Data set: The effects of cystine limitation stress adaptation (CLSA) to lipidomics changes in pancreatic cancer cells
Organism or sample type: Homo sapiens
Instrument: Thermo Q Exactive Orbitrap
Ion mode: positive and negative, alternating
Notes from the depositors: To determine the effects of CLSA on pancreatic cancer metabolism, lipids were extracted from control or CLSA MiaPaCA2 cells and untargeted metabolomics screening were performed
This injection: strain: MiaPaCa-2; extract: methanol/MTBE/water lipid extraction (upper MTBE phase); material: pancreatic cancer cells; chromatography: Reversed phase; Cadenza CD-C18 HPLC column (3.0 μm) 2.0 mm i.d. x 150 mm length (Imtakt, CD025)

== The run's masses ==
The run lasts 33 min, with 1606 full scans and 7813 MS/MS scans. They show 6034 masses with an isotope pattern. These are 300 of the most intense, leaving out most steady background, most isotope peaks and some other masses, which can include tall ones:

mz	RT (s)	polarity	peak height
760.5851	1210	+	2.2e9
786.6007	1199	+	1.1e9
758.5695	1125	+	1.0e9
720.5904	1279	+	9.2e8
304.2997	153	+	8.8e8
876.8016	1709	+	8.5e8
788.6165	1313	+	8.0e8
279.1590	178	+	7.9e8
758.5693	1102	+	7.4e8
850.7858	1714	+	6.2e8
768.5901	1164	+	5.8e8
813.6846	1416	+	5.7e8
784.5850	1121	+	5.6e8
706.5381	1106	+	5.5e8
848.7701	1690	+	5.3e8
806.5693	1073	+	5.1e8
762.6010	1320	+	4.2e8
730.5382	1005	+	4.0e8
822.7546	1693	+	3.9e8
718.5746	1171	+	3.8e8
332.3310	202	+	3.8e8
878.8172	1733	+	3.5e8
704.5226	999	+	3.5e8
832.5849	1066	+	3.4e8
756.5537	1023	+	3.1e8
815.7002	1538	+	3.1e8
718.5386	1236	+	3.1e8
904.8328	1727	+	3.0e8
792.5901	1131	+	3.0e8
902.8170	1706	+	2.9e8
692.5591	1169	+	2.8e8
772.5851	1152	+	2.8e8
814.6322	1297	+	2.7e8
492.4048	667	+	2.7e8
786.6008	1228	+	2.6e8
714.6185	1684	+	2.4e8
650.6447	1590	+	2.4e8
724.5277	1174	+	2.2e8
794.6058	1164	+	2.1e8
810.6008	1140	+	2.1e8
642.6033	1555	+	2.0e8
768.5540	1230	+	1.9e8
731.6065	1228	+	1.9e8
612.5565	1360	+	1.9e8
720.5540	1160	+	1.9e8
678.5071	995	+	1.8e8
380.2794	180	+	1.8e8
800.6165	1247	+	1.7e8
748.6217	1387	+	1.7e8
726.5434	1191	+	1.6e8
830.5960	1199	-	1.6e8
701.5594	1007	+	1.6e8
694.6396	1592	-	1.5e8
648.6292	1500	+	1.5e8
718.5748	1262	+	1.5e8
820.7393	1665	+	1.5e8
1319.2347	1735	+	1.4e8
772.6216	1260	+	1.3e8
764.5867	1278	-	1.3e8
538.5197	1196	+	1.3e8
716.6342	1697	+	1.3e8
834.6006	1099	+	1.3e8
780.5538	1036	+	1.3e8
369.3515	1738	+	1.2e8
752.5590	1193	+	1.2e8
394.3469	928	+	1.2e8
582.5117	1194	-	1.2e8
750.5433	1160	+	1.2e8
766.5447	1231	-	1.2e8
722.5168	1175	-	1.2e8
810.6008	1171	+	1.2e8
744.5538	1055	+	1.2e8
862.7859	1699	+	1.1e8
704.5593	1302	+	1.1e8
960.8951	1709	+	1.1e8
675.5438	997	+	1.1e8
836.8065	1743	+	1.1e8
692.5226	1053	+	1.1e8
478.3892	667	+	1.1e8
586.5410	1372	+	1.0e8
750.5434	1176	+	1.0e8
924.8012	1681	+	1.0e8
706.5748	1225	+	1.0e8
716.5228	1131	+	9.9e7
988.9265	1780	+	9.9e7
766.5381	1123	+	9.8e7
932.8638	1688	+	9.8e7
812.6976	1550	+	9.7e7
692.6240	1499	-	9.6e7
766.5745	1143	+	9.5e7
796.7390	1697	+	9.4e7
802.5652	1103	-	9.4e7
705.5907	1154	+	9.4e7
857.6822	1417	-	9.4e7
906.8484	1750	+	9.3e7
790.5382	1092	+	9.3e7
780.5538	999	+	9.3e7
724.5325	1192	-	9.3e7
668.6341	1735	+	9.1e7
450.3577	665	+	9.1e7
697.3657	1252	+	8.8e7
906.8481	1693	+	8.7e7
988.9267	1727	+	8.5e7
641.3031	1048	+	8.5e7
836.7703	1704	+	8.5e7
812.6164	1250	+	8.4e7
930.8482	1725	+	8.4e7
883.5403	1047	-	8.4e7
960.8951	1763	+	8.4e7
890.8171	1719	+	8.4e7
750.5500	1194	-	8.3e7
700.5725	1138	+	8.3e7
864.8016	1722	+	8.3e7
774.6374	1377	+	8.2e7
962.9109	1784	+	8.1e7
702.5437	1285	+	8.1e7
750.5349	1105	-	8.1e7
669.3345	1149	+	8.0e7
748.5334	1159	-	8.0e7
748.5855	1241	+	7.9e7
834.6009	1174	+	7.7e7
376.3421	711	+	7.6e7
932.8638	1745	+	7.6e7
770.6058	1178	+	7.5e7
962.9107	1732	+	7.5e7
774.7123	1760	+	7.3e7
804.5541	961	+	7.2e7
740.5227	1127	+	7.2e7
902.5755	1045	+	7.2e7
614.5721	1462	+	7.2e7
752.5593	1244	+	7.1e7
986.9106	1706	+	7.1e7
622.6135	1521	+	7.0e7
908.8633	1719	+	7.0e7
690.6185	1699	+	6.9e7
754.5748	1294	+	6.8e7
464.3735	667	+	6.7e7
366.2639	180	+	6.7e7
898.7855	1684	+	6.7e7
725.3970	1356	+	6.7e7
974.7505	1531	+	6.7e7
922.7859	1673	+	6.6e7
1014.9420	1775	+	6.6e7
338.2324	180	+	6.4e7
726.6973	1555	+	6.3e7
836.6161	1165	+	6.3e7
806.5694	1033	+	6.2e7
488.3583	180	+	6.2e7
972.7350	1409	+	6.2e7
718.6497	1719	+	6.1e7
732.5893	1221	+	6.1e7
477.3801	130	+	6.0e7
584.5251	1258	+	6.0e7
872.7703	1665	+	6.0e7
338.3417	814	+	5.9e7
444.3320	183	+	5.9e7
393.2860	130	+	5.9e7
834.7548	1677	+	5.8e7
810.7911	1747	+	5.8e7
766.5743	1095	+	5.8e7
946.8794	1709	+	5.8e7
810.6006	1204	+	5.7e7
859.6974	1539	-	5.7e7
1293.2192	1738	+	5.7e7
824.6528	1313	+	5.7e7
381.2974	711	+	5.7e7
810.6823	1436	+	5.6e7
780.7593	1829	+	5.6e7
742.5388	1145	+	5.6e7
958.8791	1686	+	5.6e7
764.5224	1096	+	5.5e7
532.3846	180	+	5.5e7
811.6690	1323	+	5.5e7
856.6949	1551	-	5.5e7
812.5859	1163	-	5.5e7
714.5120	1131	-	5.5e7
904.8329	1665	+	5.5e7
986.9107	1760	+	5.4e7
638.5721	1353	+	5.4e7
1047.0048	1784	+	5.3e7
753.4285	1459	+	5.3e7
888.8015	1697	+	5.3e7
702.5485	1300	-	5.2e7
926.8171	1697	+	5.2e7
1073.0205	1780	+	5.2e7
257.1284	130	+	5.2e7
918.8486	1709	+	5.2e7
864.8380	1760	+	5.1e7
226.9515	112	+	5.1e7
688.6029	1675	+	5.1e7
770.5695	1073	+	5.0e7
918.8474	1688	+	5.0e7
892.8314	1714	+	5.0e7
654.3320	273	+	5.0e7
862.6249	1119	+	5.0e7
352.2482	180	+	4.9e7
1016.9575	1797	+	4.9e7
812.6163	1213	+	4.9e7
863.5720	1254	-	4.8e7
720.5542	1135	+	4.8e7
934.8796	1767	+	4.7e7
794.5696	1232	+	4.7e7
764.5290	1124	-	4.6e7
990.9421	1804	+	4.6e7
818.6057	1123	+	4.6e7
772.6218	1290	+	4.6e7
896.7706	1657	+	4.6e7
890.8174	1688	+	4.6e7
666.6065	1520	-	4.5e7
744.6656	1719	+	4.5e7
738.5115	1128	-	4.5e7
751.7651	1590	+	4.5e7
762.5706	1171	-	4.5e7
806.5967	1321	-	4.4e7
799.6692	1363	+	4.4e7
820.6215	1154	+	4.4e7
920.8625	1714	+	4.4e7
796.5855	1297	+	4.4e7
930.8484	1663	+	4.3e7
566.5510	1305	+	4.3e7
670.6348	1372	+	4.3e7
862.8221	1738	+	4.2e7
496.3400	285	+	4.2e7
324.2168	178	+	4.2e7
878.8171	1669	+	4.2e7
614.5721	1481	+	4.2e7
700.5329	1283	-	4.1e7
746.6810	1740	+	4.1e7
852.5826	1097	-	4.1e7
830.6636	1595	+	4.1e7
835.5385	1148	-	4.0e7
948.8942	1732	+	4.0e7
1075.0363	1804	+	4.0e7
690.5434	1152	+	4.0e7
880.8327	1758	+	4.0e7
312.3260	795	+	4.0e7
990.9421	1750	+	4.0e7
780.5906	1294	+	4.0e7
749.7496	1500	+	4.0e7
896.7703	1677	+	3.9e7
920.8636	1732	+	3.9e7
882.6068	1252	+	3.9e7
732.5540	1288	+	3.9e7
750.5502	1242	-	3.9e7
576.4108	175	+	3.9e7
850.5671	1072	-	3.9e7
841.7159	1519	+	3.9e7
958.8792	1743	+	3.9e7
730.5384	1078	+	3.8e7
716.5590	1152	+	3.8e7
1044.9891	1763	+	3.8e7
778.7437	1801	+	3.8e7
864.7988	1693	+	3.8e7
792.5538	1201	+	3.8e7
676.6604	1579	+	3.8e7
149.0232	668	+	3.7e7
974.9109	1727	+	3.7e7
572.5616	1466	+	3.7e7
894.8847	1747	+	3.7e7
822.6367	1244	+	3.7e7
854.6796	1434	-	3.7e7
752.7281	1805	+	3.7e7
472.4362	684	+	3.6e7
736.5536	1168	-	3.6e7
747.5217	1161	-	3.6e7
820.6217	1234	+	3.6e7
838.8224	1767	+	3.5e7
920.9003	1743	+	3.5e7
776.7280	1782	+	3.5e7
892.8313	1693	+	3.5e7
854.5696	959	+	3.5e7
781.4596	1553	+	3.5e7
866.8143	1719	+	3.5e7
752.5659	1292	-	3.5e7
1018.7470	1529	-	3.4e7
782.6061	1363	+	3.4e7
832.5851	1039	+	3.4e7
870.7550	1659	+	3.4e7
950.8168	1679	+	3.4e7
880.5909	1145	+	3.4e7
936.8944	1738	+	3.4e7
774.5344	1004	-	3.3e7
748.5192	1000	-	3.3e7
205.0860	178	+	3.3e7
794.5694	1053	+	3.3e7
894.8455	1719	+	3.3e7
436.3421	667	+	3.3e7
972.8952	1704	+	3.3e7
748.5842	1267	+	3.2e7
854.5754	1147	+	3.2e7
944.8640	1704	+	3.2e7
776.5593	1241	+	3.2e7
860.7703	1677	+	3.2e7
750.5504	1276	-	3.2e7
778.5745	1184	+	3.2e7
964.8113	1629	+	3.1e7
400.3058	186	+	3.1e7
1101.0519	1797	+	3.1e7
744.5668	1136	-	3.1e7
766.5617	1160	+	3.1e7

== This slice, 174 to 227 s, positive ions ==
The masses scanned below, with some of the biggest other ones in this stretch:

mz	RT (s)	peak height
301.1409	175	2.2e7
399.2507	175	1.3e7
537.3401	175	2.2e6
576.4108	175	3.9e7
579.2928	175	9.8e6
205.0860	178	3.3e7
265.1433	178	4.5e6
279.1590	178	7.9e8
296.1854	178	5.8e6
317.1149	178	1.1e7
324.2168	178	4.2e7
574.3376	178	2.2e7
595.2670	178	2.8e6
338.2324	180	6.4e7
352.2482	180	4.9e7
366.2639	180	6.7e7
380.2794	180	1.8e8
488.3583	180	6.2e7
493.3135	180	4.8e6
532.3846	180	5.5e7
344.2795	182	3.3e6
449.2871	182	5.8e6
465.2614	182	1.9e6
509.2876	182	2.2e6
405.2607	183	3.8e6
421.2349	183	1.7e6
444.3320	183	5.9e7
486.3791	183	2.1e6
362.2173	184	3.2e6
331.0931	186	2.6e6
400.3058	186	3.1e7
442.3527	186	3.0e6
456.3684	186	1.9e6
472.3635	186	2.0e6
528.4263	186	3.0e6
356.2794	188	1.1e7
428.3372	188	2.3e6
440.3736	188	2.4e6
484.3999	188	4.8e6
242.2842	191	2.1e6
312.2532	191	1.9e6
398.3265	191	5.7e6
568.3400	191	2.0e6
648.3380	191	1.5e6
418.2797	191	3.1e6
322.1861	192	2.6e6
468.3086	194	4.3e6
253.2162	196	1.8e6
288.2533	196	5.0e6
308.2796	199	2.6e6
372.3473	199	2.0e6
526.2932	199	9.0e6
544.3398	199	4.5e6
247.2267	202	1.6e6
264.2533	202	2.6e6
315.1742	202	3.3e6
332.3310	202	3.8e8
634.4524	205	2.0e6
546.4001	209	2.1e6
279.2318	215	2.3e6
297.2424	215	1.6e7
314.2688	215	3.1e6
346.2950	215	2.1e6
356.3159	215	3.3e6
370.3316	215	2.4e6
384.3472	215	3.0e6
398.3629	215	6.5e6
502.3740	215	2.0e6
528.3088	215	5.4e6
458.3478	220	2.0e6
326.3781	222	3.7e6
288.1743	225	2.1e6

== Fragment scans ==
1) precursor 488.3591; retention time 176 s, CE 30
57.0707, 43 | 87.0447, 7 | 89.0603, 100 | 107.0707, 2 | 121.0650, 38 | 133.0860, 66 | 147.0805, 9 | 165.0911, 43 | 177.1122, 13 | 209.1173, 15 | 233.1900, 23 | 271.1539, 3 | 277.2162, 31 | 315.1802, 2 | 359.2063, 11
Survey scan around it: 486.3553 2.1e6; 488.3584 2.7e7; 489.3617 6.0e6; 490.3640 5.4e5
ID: [M+NH4]+ of C26H46O7, probably CC(C)(C)CC(C)(C)c1ccc(OCCOCCOCCOCCOCCOCCO)cc1. Class: Benzene and substituted derivatives.
Candidates for C26H46O7 [M+NH4]+, with the chance of each:
  0.77 CC(C)(C)CC(C)(C)c1ccc(OCCOCCOCCOCCOCCOCCO)cc1
  0.23 not listed
Peak assignments:
  57.0707 = C4H9+ from *C(C)(C)C
  87.0447 = C4H7O2+
  121.0650 = C8H9O+
  147.0805 = C10H11O+
  165.0911 = C10H13O2+
  209.1173 = C12H17O3+
  233.1900 = C16H25O+ from *CCOc1ccc(C(C)(C)CC(C)(C)C)cc1
  359.2063 = C18H31O7+ from *c1ccc(OCCOCCOCCOCCOCCOCCO)cc1

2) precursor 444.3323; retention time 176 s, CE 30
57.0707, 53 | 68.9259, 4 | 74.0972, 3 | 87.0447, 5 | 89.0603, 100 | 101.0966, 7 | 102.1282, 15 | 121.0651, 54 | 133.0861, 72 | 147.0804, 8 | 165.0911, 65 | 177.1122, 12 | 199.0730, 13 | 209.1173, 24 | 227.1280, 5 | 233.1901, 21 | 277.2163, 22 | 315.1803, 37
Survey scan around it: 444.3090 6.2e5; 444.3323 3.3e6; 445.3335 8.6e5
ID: [M+NH4]+ of C24H42O6, probably CC(C)(C)CC(C)(C)c1ccc(OCCOCCOCCOCCOCCO)cc1. Class: Benzene and substituted derivatives.
Candidates for C24H42O6 [M+NH4]+, with the chance of each:
  0.76 CC(C)(C)CC(C)(C)c1ccc(OCCOCCOCCOCCOCCO)cc1
  0.24 not listed
Peak assignments:
  57.0707 = C4H9+ from *C(C)(C)C
  87.0447 = C4H7O2+
  101.0966 = C6H13O+
  121.0651 = C8H9O+
  147.0804 = C10H11O+
  165.0911 = C10H13O2+
  209.1173 = C12H17O3+
  227.1280 = C12H19O4+
  233.1901 = C16H25O+ from *CCOc1ccc(C(C)(C)CC(C)(C)C)cc1
  315.1803 = C16H27O6+ from *c1ccc(OCCOCCOCCOCCOCCO)cc1

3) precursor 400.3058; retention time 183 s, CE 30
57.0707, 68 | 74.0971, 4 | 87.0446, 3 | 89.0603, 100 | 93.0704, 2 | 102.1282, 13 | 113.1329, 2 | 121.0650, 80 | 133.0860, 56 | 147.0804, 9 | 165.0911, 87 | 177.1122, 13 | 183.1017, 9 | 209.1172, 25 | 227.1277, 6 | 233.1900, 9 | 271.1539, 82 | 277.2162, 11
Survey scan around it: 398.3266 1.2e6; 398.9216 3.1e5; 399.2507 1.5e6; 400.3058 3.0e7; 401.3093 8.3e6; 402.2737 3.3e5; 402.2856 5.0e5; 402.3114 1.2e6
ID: The ion is C22H42NO5+. Class: Benzene and substituted derivatives.
Peak assignments:
  57.0707 = C4H9+
  121.0650 = C8H9O+
  147.0804 = C10H11O+
  165.0911 = C10H13O2+
  183.1017 = C10H15O3+
  209.1172 = C12H17O3+
  227.1277 = C12H19O4+
  271.1539 = C14H23O5+

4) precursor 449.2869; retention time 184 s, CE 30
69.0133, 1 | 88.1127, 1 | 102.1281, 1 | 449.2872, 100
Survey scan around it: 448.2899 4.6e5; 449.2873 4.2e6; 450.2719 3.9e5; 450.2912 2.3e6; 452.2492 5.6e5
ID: Appears at about the same time as scan 2, and together they fit one molecule, C24H42O6, as [M+NH4]+ there and [M+Na]+ here. The ion is then C24H42NaO6+.

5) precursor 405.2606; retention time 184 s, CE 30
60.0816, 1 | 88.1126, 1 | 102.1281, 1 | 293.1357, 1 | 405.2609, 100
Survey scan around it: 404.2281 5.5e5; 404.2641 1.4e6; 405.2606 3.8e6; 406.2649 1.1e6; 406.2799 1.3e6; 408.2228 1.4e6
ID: Appears at about the same time as scan 3, and together they fit one molecule, C22H38O5, as [M+NH4]+ there and [M+Na]+ here. So this ion is probably C22H38NaO5+.

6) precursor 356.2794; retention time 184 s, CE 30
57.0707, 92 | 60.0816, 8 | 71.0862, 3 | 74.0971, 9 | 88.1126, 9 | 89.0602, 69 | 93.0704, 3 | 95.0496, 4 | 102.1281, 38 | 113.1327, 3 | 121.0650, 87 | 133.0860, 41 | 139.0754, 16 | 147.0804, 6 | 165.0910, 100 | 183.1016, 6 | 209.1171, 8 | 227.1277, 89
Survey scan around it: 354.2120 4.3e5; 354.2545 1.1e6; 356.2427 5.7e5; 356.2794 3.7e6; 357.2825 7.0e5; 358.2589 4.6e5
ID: The ion is C20H38NO4+. Class: Benzene and substituted derivatives.
Peak assignments:
  57.0707 = C4H9+
  121.0650 = C8H9O+
  139.0754 = C8H11O2+
  147.0804 = C10H11O+
  165.0910 = C10H13O2+
  183.1016 = C10H15O3+
  227.1277 = C12H19O4+

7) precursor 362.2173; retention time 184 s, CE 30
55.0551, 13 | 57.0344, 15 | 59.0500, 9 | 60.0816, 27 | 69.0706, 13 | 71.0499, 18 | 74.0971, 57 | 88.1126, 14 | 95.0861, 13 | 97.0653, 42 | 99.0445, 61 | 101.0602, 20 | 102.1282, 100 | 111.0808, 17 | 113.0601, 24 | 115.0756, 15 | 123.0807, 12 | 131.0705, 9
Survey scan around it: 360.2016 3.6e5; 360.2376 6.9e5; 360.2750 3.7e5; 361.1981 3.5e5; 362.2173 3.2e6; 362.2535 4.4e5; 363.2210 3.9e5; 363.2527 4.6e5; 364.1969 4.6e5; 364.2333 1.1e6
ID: Best ion formula, uncertain: C17H32NO7+.
Peak assignments:
  55.0551 = C4H7+
  57.0344 = C3H5O+
  59.0500 = C3H7O+
  69.0706 = C5H9+
  71.0499 = C4H7O+
  95.0861 = C7H11+
  97.0653 = C6H9O+
  99.0445 = C5H7O2+
  101.0602 = C5H9O2+
  111.0808 = C7H11O+
  113.0601 = C6H9O2+
  115.0756 = C6H11O2+
  123.0807 = C8H11O+
  131.0705 = C6H11O3+

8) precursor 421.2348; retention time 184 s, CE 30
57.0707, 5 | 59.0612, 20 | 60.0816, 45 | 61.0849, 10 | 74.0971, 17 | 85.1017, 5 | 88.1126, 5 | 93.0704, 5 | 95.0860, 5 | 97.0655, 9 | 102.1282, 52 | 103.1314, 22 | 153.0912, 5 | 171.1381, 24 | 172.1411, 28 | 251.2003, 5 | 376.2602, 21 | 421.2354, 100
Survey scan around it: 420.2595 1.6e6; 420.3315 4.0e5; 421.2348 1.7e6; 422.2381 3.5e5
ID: Comes out with scan 3, and the two masses fit one molecule, C22H38O5, as [M+NH4]+ there and [M+K]+ here. That would make the ion C22H38KO5+.

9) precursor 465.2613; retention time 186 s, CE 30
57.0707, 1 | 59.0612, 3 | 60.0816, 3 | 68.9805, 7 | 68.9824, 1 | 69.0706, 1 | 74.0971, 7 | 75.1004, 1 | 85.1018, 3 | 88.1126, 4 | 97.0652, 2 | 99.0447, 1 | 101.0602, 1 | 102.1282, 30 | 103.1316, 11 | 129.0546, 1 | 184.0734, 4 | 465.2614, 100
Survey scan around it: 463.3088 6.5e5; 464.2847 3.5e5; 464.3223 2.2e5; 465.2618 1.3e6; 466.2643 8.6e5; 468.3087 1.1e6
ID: Appears at about the same time as scan 2, and the two masses fit one molecule, C24H42O6, as [M+NH4]+ there and [M+K]+ here. Without that clue: Fragments with one fitting formula: 102.1282 C6H16N+, 97.0652 C6H9O+, 88.1126 C5H14N+, 85.1018 C6H13+, 74.0971 C4H12N+. No formula scored well. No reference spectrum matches.

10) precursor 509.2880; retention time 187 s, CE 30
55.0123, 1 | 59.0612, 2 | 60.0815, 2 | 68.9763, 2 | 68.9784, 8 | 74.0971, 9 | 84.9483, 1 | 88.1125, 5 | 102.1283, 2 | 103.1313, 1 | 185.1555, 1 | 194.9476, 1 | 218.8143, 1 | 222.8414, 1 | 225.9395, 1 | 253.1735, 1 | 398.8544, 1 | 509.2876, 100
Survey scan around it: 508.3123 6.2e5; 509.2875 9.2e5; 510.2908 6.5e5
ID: Elutes with scan 1, and together they fit one molecule, C26H46O7, as [M+NH4]+ there and [M+K]+ here. Without that clue: Fragments with one fitting formula: 102.1283 C6H16N+, 88.1125 C5H14N+, 74.0971 C4H12N+. No formula scored well. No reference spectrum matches.

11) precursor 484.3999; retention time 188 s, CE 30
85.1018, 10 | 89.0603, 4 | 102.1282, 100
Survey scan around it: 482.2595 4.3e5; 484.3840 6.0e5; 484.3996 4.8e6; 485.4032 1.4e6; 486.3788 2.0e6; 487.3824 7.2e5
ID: Formula C28H53NO5 ([M+H]+), rings plus double bonds: 3. No structure assigned.
Peak assignments:
  85.1018 = C6H13+
  102.1282 = C6H16N+

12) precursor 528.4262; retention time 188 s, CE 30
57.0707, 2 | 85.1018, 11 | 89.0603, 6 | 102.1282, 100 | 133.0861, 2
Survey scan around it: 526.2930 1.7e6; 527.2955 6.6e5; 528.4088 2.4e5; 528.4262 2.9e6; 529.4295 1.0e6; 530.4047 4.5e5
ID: Precursor ion composition C30H58NO6+; no structure assigned.
Peak assignments:
  85.1018 = C6H13+

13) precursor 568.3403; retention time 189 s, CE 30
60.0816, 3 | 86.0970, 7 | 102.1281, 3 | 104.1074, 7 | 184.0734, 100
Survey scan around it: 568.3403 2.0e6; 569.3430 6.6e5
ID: LPC 22:6, C30H50NO7P, [M+H]+; lysophosphatidylcholine by its class-specific fragments.
Peak assignments:
  86.0970 = C5H12N+
  104.1074 = C5H14NO+
  184.0734 = C5H15NO4P+

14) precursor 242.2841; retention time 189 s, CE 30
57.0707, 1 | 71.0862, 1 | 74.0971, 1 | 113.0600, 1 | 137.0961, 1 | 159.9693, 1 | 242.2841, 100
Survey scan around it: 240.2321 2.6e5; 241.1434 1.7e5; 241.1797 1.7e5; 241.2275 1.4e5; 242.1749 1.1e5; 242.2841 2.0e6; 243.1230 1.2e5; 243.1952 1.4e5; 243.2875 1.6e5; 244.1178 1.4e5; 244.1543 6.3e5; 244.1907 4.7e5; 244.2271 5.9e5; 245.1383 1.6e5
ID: The ion is C16H36N+. Class: Organonitrogen compounds.
Peak assignments:
  57.0707 = C4H9+
  71.0862 = C5H11+
  74.0971 = C4H12N+
  242.2841 = precursor

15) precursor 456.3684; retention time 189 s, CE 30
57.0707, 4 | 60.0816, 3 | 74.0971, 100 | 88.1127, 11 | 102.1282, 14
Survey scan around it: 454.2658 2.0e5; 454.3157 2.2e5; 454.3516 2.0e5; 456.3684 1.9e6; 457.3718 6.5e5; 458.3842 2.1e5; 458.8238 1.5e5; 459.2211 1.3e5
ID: Best ion formula, uncertain: C26H50NO5+.
Peak assignments:
  74.0971 = C4H12N+
  88.1127 = C5H14N+
  102.1282 = C6H16N+

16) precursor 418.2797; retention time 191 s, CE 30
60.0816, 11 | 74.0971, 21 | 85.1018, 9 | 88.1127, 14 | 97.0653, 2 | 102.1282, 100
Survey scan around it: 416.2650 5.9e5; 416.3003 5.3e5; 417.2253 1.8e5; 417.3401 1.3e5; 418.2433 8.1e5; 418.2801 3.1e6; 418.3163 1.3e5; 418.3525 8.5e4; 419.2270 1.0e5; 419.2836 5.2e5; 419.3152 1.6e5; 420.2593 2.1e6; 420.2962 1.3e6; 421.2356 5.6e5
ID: Tentative formulas, best first: C21H40NO7+ 0.90. If C21H40NO7+: fragments: 102.1282 C6H16N+, 88.1127 C5H14N+, 85.1018 C6H13+, 74.0971 C4H12N+, 60.0816 C3H10N+. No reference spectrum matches.

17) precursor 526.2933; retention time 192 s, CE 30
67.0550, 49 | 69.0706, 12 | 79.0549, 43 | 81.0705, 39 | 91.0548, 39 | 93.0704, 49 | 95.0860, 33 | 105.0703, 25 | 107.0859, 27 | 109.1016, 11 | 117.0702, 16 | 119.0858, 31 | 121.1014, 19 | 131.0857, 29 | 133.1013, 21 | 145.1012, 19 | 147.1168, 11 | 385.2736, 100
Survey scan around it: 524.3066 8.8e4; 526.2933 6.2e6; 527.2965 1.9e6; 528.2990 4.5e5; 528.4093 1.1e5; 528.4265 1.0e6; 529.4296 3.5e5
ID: Level 3: LPE 22:6 | C27H44NO7P | [M+H]+. The chain is known only by its carbons and double bonds.
Peak assignments:
  67.0550 = C5H7+
  69.0706 = C5H9+
  79.0549 = C6H7+
  81.0705 = C6H9+
  91.0548 = C7H7+
  93.0704 = C7H9+
  95.0860 = C7H11+
  105.0703 = C8H9+
  107.0859 = C8H11+
  109.1016 = C8H13+
  117.0702 = C9H9+
  119.0858 = C9H11+
  121.1014 = C9H13+
  131.0857 = C10H11+
  133.1013 = C10H13+
  145.1012 = C11H13+
  147.1168 = C11H15+
  385.2736 = C25H37O3+

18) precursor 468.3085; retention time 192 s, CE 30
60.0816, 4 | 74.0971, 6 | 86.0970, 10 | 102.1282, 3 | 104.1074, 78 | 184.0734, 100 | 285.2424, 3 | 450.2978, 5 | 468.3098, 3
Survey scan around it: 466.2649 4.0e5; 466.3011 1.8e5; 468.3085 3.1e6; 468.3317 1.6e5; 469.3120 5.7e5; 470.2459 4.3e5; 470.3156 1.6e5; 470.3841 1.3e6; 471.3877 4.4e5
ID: Lipid: LPC 14:0 (C22H46NO7P, [M+H]+). Branching and the place of the chain on the backbone are not determined.
Peak assignments:
  74.0971 = C4H12N+
  86.0970 = C5H12N+
  104.1074 = C5H14NO+
  184.0734 = C5H15NO4P+
  450.2978 = C22H45NO6P+ loss of H2O
  468.3098 = precursor

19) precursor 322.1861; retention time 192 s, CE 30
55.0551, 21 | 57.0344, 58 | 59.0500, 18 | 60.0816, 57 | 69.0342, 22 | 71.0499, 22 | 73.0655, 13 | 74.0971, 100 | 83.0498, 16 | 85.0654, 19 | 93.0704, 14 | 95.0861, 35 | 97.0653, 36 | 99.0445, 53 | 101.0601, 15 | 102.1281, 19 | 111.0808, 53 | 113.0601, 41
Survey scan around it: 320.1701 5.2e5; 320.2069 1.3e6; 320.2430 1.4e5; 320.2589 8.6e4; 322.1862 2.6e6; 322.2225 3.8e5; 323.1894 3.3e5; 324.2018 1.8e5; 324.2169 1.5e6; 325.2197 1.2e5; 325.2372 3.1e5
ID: Best ion formula, uncertain: C14H28NO7+.
Peak assignments:
  55.0551 = C4H7+
  57.0344 = C3H5O+
  59.0500 = C3H7O+
  69.0342 = C4H5O+
  71.0499 = C4H7O+
  73.0655 = C4H9O+
  83.0498 = C5H7O+
  85.0654 = C5H9O+
  93.0704 = C7H9+
  95.0861 = C7H11+
  97.0653 = C6H9O+
  99.0445 = C5H7O2+
  101.0601 = C5H9O2+
  111.0808 = C7H11O+
  113.0601 = C6H9O2+

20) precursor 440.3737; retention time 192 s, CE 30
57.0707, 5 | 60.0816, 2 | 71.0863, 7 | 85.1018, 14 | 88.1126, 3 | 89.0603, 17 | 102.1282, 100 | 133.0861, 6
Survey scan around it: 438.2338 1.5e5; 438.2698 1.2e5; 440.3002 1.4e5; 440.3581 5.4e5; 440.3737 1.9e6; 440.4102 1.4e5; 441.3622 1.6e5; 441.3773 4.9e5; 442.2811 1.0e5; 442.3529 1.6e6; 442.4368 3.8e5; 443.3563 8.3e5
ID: Best ion formula, uncertain: C26H50NO4+.
Peak assignments:
  57.0707 = C4H9+
  71.0863 = C5H11+
  85.1018 = C6H13+
  102.1282 = C6H16N+

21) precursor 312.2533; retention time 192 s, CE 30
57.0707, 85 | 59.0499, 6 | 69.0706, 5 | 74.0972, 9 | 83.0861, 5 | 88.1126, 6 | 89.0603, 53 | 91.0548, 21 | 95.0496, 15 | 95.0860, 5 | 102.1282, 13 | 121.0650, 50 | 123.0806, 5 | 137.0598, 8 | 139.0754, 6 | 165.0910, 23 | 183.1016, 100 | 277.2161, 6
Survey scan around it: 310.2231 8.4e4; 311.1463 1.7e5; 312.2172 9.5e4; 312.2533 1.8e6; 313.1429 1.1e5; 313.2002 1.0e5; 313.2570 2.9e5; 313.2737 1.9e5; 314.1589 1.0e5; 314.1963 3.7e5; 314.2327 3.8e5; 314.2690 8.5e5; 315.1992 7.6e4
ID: Tentatively NP-40, CC(C)(C)CC(C)(C)c1ccc(OCCOCCO)cc1 (C18H30O3, [M+NH4]+).
Candidates for C18H30O3 [M+NH4]+, with the chance of each:
  0.51 NP-40, CC(C)(C)CC(C)(C)c1ccc(OCCOCCO)cc1
  0.04 2-[2-[2-(2,4,4-trimethylpentan-2-yl)phenoxy]ethoxy]ethanol, CC(C)(C)CC(C)(C)c1ccccc1OCCOCCO
  0.45 not listed
Peak assignments:
  57.0707 = C4H9+
  59.0499 = C3H7O+
  69.0706 = C5H9+
  83.0861 = C6H11+
  91.0548 = C7H7+
  95.0496 = C6H7O+
  95.0860 = C7H11+
  121.0650 = C8H9O+
  123.0806 = C8H11O+
  137.0598 = C8H9O2+
  139.0754 = C8H11O2+
  165.0910 = C10H13O2+
  183.1016 = C10H15O3+
  277.2161 = C18H29O2+ loss of H2O + NH3

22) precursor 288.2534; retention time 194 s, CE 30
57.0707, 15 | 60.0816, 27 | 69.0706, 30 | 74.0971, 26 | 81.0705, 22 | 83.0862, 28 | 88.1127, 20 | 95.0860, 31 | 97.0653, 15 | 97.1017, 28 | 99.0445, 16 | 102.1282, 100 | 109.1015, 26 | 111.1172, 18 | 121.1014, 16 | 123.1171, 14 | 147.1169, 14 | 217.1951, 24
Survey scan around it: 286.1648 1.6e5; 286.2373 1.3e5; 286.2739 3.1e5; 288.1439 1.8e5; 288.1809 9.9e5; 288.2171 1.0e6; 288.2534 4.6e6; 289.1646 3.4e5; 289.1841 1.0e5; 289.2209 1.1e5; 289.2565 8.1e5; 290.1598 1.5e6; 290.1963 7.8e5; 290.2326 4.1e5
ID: The ion is C16H34NO3+.
Peak assignments:
  57.0707 = C4H9+
  69.0706 = C5H9+
  81.0705 = C6H9+
  83.0862 = C6H11+
  95.0860 = C7H11+
  97.0653 = C6H9O+
  97.1017 = C7H13+
  99.0445 = C5H7O2+
  109.1015 = C8H13+
  111.1172 = C8H15+
  121.1014 = C9H13+
  123.1171 = C9H15+
  147.1169 = C11H15+
  217.1951 = C16H25+

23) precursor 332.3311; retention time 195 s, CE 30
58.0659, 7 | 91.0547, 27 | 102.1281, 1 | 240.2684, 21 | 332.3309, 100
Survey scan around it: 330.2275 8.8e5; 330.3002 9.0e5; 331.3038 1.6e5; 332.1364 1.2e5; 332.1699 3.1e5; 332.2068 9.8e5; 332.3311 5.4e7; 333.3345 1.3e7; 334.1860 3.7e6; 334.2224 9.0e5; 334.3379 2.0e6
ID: The ion is C23H42N+. Class: Benzene and substituted derivatives.
Peak assignments:
  58.0659 = C3H8N+
  91.0547 = C7H7+
  240.2684 = C16H34N+ loss of C7H8
  332.3309 = precursor

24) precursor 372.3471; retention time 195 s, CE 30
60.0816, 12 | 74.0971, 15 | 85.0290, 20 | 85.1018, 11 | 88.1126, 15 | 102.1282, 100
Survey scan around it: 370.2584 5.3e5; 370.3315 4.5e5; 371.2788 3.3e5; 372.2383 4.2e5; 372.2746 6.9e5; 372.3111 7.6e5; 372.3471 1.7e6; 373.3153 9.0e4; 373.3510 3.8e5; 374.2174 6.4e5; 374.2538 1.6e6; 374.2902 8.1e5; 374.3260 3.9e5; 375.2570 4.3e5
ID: Best ion formula, uncertain: C22H46NO3+. The spectrum may be mixed.
Peak assignments:
  60.0816 = C3H10N+
  74.0971 = C4H12N+
  85.0290 = C4H5O2+
  85.1018 = C6H13+
  88.1126 = C5H14N+
  102.1282 = C6H16N+

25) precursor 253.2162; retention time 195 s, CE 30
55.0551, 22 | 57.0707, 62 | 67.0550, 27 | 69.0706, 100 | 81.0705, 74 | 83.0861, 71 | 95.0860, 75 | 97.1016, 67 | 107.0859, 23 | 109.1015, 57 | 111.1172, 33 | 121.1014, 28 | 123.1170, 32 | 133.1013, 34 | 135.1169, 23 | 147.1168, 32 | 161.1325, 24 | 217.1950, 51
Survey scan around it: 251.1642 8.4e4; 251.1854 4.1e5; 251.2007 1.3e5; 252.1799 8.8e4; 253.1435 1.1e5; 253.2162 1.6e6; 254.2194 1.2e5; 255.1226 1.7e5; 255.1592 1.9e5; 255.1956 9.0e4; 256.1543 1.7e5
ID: The ion is C16H29O2+. Class: Fatty Acyls.
Peak assignments:
  55.0551 = C4H7+
  57.0707 = C4H9+
  67.0550 = C5H7+
  69.0706 = C5H9+
  81.0705 = C6H9+
  83.0861 = C6H11+
  95.0860 = C7H11+
  97.1016 = C7H13+
  107.0859 = C8H11+
  109.1015 = C8H13+
  111.1172 = C8H15+
  121.1014 = C9H13+
  123.1170 = C9H15+
  133.1013 = C10H13+
  135.1169 = C10H15+
  217.1950 = C16H25+ loss of 2 H2O

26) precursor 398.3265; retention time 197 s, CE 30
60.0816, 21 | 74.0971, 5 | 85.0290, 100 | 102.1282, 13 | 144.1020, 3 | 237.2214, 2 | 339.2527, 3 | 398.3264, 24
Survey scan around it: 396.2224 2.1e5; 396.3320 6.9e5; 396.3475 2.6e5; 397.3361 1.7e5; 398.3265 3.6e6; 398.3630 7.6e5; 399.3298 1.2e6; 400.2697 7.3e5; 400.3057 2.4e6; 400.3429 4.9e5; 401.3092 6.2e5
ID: acylcarnitine; CAR 16:1; C23H43NO4; [M+H]+. The chain is known only by its carbons and double bonds.
Peak assignments:
  60.0816 = C3H10N+
  74.0971 = C4H12N+
  85.0290 = C4H5O2+
  102.1282 = C6H16N+
  398.3264 = precursor

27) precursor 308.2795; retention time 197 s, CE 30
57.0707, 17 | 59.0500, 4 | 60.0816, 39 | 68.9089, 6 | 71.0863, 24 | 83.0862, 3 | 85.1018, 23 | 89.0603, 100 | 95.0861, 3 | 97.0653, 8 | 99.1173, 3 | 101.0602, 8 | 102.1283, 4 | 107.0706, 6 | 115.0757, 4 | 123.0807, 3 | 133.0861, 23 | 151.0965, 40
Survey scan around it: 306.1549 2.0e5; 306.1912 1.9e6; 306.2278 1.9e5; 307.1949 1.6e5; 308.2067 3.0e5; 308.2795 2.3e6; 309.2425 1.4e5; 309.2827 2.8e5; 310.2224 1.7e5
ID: The ion is C16H38NO4+. Class: Organooxygen compounds.
Peak assignments:
  57.0707 = C4H9+
  59.0500 = C3H7O+
  71.0863 = C5H11+
  85.1018 = C6H13+
  97.0653 = C6H9O+
  101.0602 = C5H9O2+
  107.0706 = C4H11O3+
  115.0757 = C6H11O2+
  151.0965 = C6H15O4+

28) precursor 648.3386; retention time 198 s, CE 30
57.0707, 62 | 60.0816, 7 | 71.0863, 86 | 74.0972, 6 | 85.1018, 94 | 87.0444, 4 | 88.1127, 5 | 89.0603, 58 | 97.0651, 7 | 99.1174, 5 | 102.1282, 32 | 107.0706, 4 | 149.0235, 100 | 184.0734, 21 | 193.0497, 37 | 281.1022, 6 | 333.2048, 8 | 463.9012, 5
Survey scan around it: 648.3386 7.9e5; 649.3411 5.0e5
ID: Fragments with one fitting formula: 102.1282 C6H16N+, 99.1174 C7H15+, 97.0651 C6H9O+, 89.0603 C4H9O2+, 85.1018 C6H13+. No formula scored well. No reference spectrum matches.

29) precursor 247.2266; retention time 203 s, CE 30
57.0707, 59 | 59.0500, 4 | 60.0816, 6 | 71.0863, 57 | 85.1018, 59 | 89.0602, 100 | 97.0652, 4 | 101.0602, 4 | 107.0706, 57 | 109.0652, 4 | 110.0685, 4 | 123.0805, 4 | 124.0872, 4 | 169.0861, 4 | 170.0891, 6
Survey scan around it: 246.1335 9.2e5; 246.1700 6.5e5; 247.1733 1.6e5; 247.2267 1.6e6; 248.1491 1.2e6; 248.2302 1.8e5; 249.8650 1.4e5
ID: Tentatively 2-(2-decoxyethoxy)ethanol, CCCCCCCCCCOCCOCCO or a related isomer (C14H30O3, [M+H]+). Class: Organooxygen compounds.
Peak assignments:
  57.0707 = C4H9+
  71.0863 = C5H11+
  85.1018 = C6H13+
  97.0652 = C6H9O+
  107.0706 = C4H11O3+

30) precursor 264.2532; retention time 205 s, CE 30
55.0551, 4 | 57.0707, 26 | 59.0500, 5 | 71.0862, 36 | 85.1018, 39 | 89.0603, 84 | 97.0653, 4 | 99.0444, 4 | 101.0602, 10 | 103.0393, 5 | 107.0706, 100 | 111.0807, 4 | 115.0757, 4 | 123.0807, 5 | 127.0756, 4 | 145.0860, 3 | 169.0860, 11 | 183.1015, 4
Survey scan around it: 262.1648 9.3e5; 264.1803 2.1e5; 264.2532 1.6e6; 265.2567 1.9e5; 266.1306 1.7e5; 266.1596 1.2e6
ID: Comes out with scan 29, and the two masses fit one molecule, C14H30O3, as [M+H]+ there and [M+NH4]+ here. So this ion is probably C14H34NO3+.
Candidates for C14H30O3 [M+NH4]+, with the chance of each:
  0.24 2-(2-decoxyethoxy)ethanol, CCCCCCCCCCOCCOCCO
  0.08 2-[2-(8-methylnonoxy)ethoxy]ethanol, CC(C)CCCCCCCOCCOCCO
  0.04 2-[2-(7-methylnonoxy)ethoxy]ethanol, CCC(C)CCCCCCOCCOCCO
  0.64 not listed
Peak assignments:
  57.0707 = C4H9+
  59.0500 = C3H7O+
  71.0862 = C5H11+
  85.1018 = C6H13+
  101.0602 = C5H9O2+
  107.0706 = C4H11O3+
  115.0757 = C6H11O2+

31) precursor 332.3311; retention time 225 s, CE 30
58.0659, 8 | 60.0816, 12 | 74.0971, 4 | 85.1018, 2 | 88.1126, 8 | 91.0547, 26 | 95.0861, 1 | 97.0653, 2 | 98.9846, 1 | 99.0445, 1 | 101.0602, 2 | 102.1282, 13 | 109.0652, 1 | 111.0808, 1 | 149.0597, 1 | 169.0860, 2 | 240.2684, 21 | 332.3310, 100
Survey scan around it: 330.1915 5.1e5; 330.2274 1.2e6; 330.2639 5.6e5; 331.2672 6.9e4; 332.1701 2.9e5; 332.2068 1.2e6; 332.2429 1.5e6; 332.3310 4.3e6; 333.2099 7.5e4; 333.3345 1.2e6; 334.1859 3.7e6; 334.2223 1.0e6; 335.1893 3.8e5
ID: Benzyl-dimethyl-tetradecylammonium, CCCCCCCCCCCCCC[N+](C)(C)Cc1ccccc1 or a close isomer (C23H42N, [M]+). Class: Benzene and substituted derivatives.
Peak assignments:
  58.0659 = C3H8N+
  60.0816 = C3H10N+
  74.0971 = C4H12N+
  85.1018 = C6H13+
  88.1126 = C5H14N+
  91.0547 = C7H7+
  102.1282 = C6H16N+
  240.2684 = C16H34N+ loss of C7H8
  332.3310 = precursor

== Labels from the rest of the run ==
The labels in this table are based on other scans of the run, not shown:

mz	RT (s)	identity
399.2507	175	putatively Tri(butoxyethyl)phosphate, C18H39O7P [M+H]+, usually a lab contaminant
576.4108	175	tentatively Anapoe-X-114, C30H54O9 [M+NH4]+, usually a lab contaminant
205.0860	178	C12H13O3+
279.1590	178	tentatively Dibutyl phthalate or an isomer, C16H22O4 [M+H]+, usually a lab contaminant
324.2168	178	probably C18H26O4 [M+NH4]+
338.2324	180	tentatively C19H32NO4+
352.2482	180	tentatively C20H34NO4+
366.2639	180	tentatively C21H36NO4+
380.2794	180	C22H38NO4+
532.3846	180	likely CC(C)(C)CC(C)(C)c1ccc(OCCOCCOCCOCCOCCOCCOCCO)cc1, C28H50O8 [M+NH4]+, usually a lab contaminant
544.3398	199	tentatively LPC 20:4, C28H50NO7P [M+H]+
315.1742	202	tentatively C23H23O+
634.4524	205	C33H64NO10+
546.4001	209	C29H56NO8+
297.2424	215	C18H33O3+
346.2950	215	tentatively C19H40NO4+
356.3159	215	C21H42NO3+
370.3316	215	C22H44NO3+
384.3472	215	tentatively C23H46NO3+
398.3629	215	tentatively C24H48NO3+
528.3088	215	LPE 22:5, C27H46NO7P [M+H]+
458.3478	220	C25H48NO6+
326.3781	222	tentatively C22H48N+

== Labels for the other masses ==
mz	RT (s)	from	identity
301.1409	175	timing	probably [M+Na]+ of the molecule that gives 279.1590 (tentatively Dibutyl phthalate or an isomer), usually a lab contaminant
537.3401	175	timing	probably [M+Na]+ of the molecule that gives 532.3846 (C28H50O8), usually a lab contaminant
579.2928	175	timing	probably [2M+Na]+ of the molecule that gives 279.1590 (tentatively Dibutyl phthalate or an isomer), usually a lab contaminant
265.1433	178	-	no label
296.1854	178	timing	probably [M+NH4]+ of the molecule that gives 279.1590 (tentatively Dibutyl phthalate or an isomer), usually a lab contaminant
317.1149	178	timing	probably [M+K]+ of the molecule that gives 279.1590 (tentatively Dibutyl phthalate or an isomer), usually a lab contaminant
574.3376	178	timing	probably [2M+NH4]+ of the molecule that gives 279.1590 (tentatively Dibutyl phthalate or an isomer), usually a lab contaminant
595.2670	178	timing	probably [2M+K]+ of the molecule that gives 279.1590 (tentatively Dibutyl phthalate or an isomer), usually a lab contaminant
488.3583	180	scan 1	likely CC(C)(C)CC(C)(C)c1ccc(OCCOCCOCCOCCOCCOCCO)cc1, C26H46O7 [M+NH4]+, usually a lab contaminant
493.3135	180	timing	probably [M+Na]+ of the molecule that gives 488.3583 (C26H46O7), usually a lab contaminant
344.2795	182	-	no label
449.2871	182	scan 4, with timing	probably [M+Na]+ of the molecule that gives 444.3320 (likely CC(C)(C)CC(C)(C)c1ccc(OCCOCCOCCOCCOCCO)cc1), usually a lab contaminant
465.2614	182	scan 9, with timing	probably [M+K]+ of the molecule that gives 444.3320 (likely CC(C)(C)CC(C)(C)c1ccc(OCCOCCOCCOCCOCCO)cc1), usually a lab contaminant
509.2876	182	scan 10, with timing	probably [M+K]+ of the molecule that gives 488.3583 (C26H46O7), usually a lab contaminant
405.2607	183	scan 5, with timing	probably [M+Na]+ of the molecule that gives 400.3058 (C22H38O5), in a PEG-type series, so probably a contaminant
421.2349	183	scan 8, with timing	probably [M+K]+ of the molecule that gives 400.3058 (C22H38O5), in a PEG-type series, so probably a contaminant
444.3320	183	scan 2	likely CC(C)(C)CC(C)(C)c1ccc(OCCOCCOCCOCCOCCO)cc1, C24H42O6 [M+NH4]+, usually a lab contaminant
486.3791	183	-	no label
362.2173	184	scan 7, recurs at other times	tentatively C17H32NO7+ (perhaps background, or a peak's tail)
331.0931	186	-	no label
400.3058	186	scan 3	C22H42NO5+, which with 405.2607 and 421.2349 fits [M+NH4]+ of C22H38O5, in a PEG-type series, so probably a contaminant
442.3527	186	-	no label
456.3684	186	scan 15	tentatively C26H50NO5+
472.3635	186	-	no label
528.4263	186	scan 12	C30H58NO6+
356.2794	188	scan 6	C20H38NO4+, in a PEG-type series, so probably a contaminant
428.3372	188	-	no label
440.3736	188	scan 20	tentatively C26H50NO4+
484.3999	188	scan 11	probably C28H53NO5 [M+H]+
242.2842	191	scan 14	C16H36N+
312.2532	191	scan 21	tentatively NP-40, C18H30O3 [M+NH4]+, usually a lab contaminant
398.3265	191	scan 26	CAR 16:1, C23H43NO4 [M+H]+
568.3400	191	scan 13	LPC 22:6, C30H50NO7P [M+H]+
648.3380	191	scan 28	no label
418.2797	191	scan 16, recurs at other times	no label (perhaps background, or a peak's tail)
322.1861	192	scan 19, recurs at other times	tentatively C14H28NO7+ (perhaps background, or a peak's tail)
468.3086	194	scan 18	LPC 14:0, C22H46NO7P [M+H]+
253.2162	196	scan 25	C16H29O2+
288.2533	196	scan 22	C16H34NO3+
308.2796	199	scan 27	C16H38NO4+
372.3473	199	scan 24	tentatively C22H46NO3+ (the spectrum may be mixed)
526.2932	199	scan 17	LPE 22:6, C27H44NO7P [M+H]+
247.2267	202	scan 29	tentatively 2-(2-decoxyethoxy)ethanol or an isomer, C14H30O3 [M+H]+, usually a lab contaminant
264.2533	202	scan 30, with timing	probably [M+NH4]+ of the molecule that gives 247.2267 (tentatively 2-(2-decoxyethoxy)ethanol or an isomer), usually a lab contaminant
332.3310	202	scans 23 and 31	Benzyl-dimethyl-tetradecylammonium or an isomer, C23H42N [M]+, usually a lab contaminant
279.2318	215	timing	probably [M+H-H2O]+ of the molecule that gives 297.2424 (C18H32O3)
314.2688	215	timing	probably [M+NH4]+ of the molecule that gives 297.2424 (C18H32O3)
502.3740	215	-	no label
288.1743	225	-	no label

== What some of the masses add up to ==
- At 178 s, 7 masses probably come from one molecule, tentatively Dibutyl phthalate or an isomer (C16H22O4), usually a lab contaminant: 279.1590 [M+H]+, 301.1409 [M+Na]+, 296.1854 [M+NH4]+, 317.1149 [M+K]+, 579.2928 [2M+Na]+, 574.3376 [2M+NH4]+ and 595.2670 [2M+K]+.
- At 180 s, 3 masses probably come from one molecule, likely CC(C)(C)CC(C)(C)c1ccc(OCCOCCOCCOCCOCCOCCO)cc1 (C26H46O7), usually a lab contaminant: 488.3583 [M+NH4]+, 493.3135 [M+Na]+ and 509.2876 [M+K]+.
- At 180 s, 2 masses probably come from one molecule, likely CC(C)(C)CC(C)(C)c1ccc(OCCOCCOCCOCCOCCOCCOCCO)cc1 (C28H50O8), usually a lab contaminant: 532.3846 [M+NH4]+ and 537.3401 [M+Na]+.
- At 183 s, 3 masses probably come from one molecule, likely CC(C)(C)CC(C)(C)c1ccc(OCCOCCOCCOCCOCCO)cc1 (C24H42O6), usually a lab contaminant: 444.3320 [M+NH4]+, 449.2871 [M+Na]+ and 465.2614 [M+K]+.
- At 186 s, 3 masses probably come from one molecule, C22H38O5, in a PEG-type series, so probably a contaminant: 400.3058 [M+NH4]+, 405.2607 [M+Na]+ and 421.2349 [M+K]+.
- At 202 s, 2 masses probably come from one molecule, tentatively 2-(2-decoxyethoxy)ethanol or an isomer (C14H30O3), usually a lab contaminant: 247.2267 [M+H]+ and 264.2533 [M+NH4]+.
- At 215 s, 3 masses probably come from one molecule, C18H32O3: 297.2424 [M+H]+, 314.2688 [M+NH4]+ and 279.2318 [M+H-H2O]+.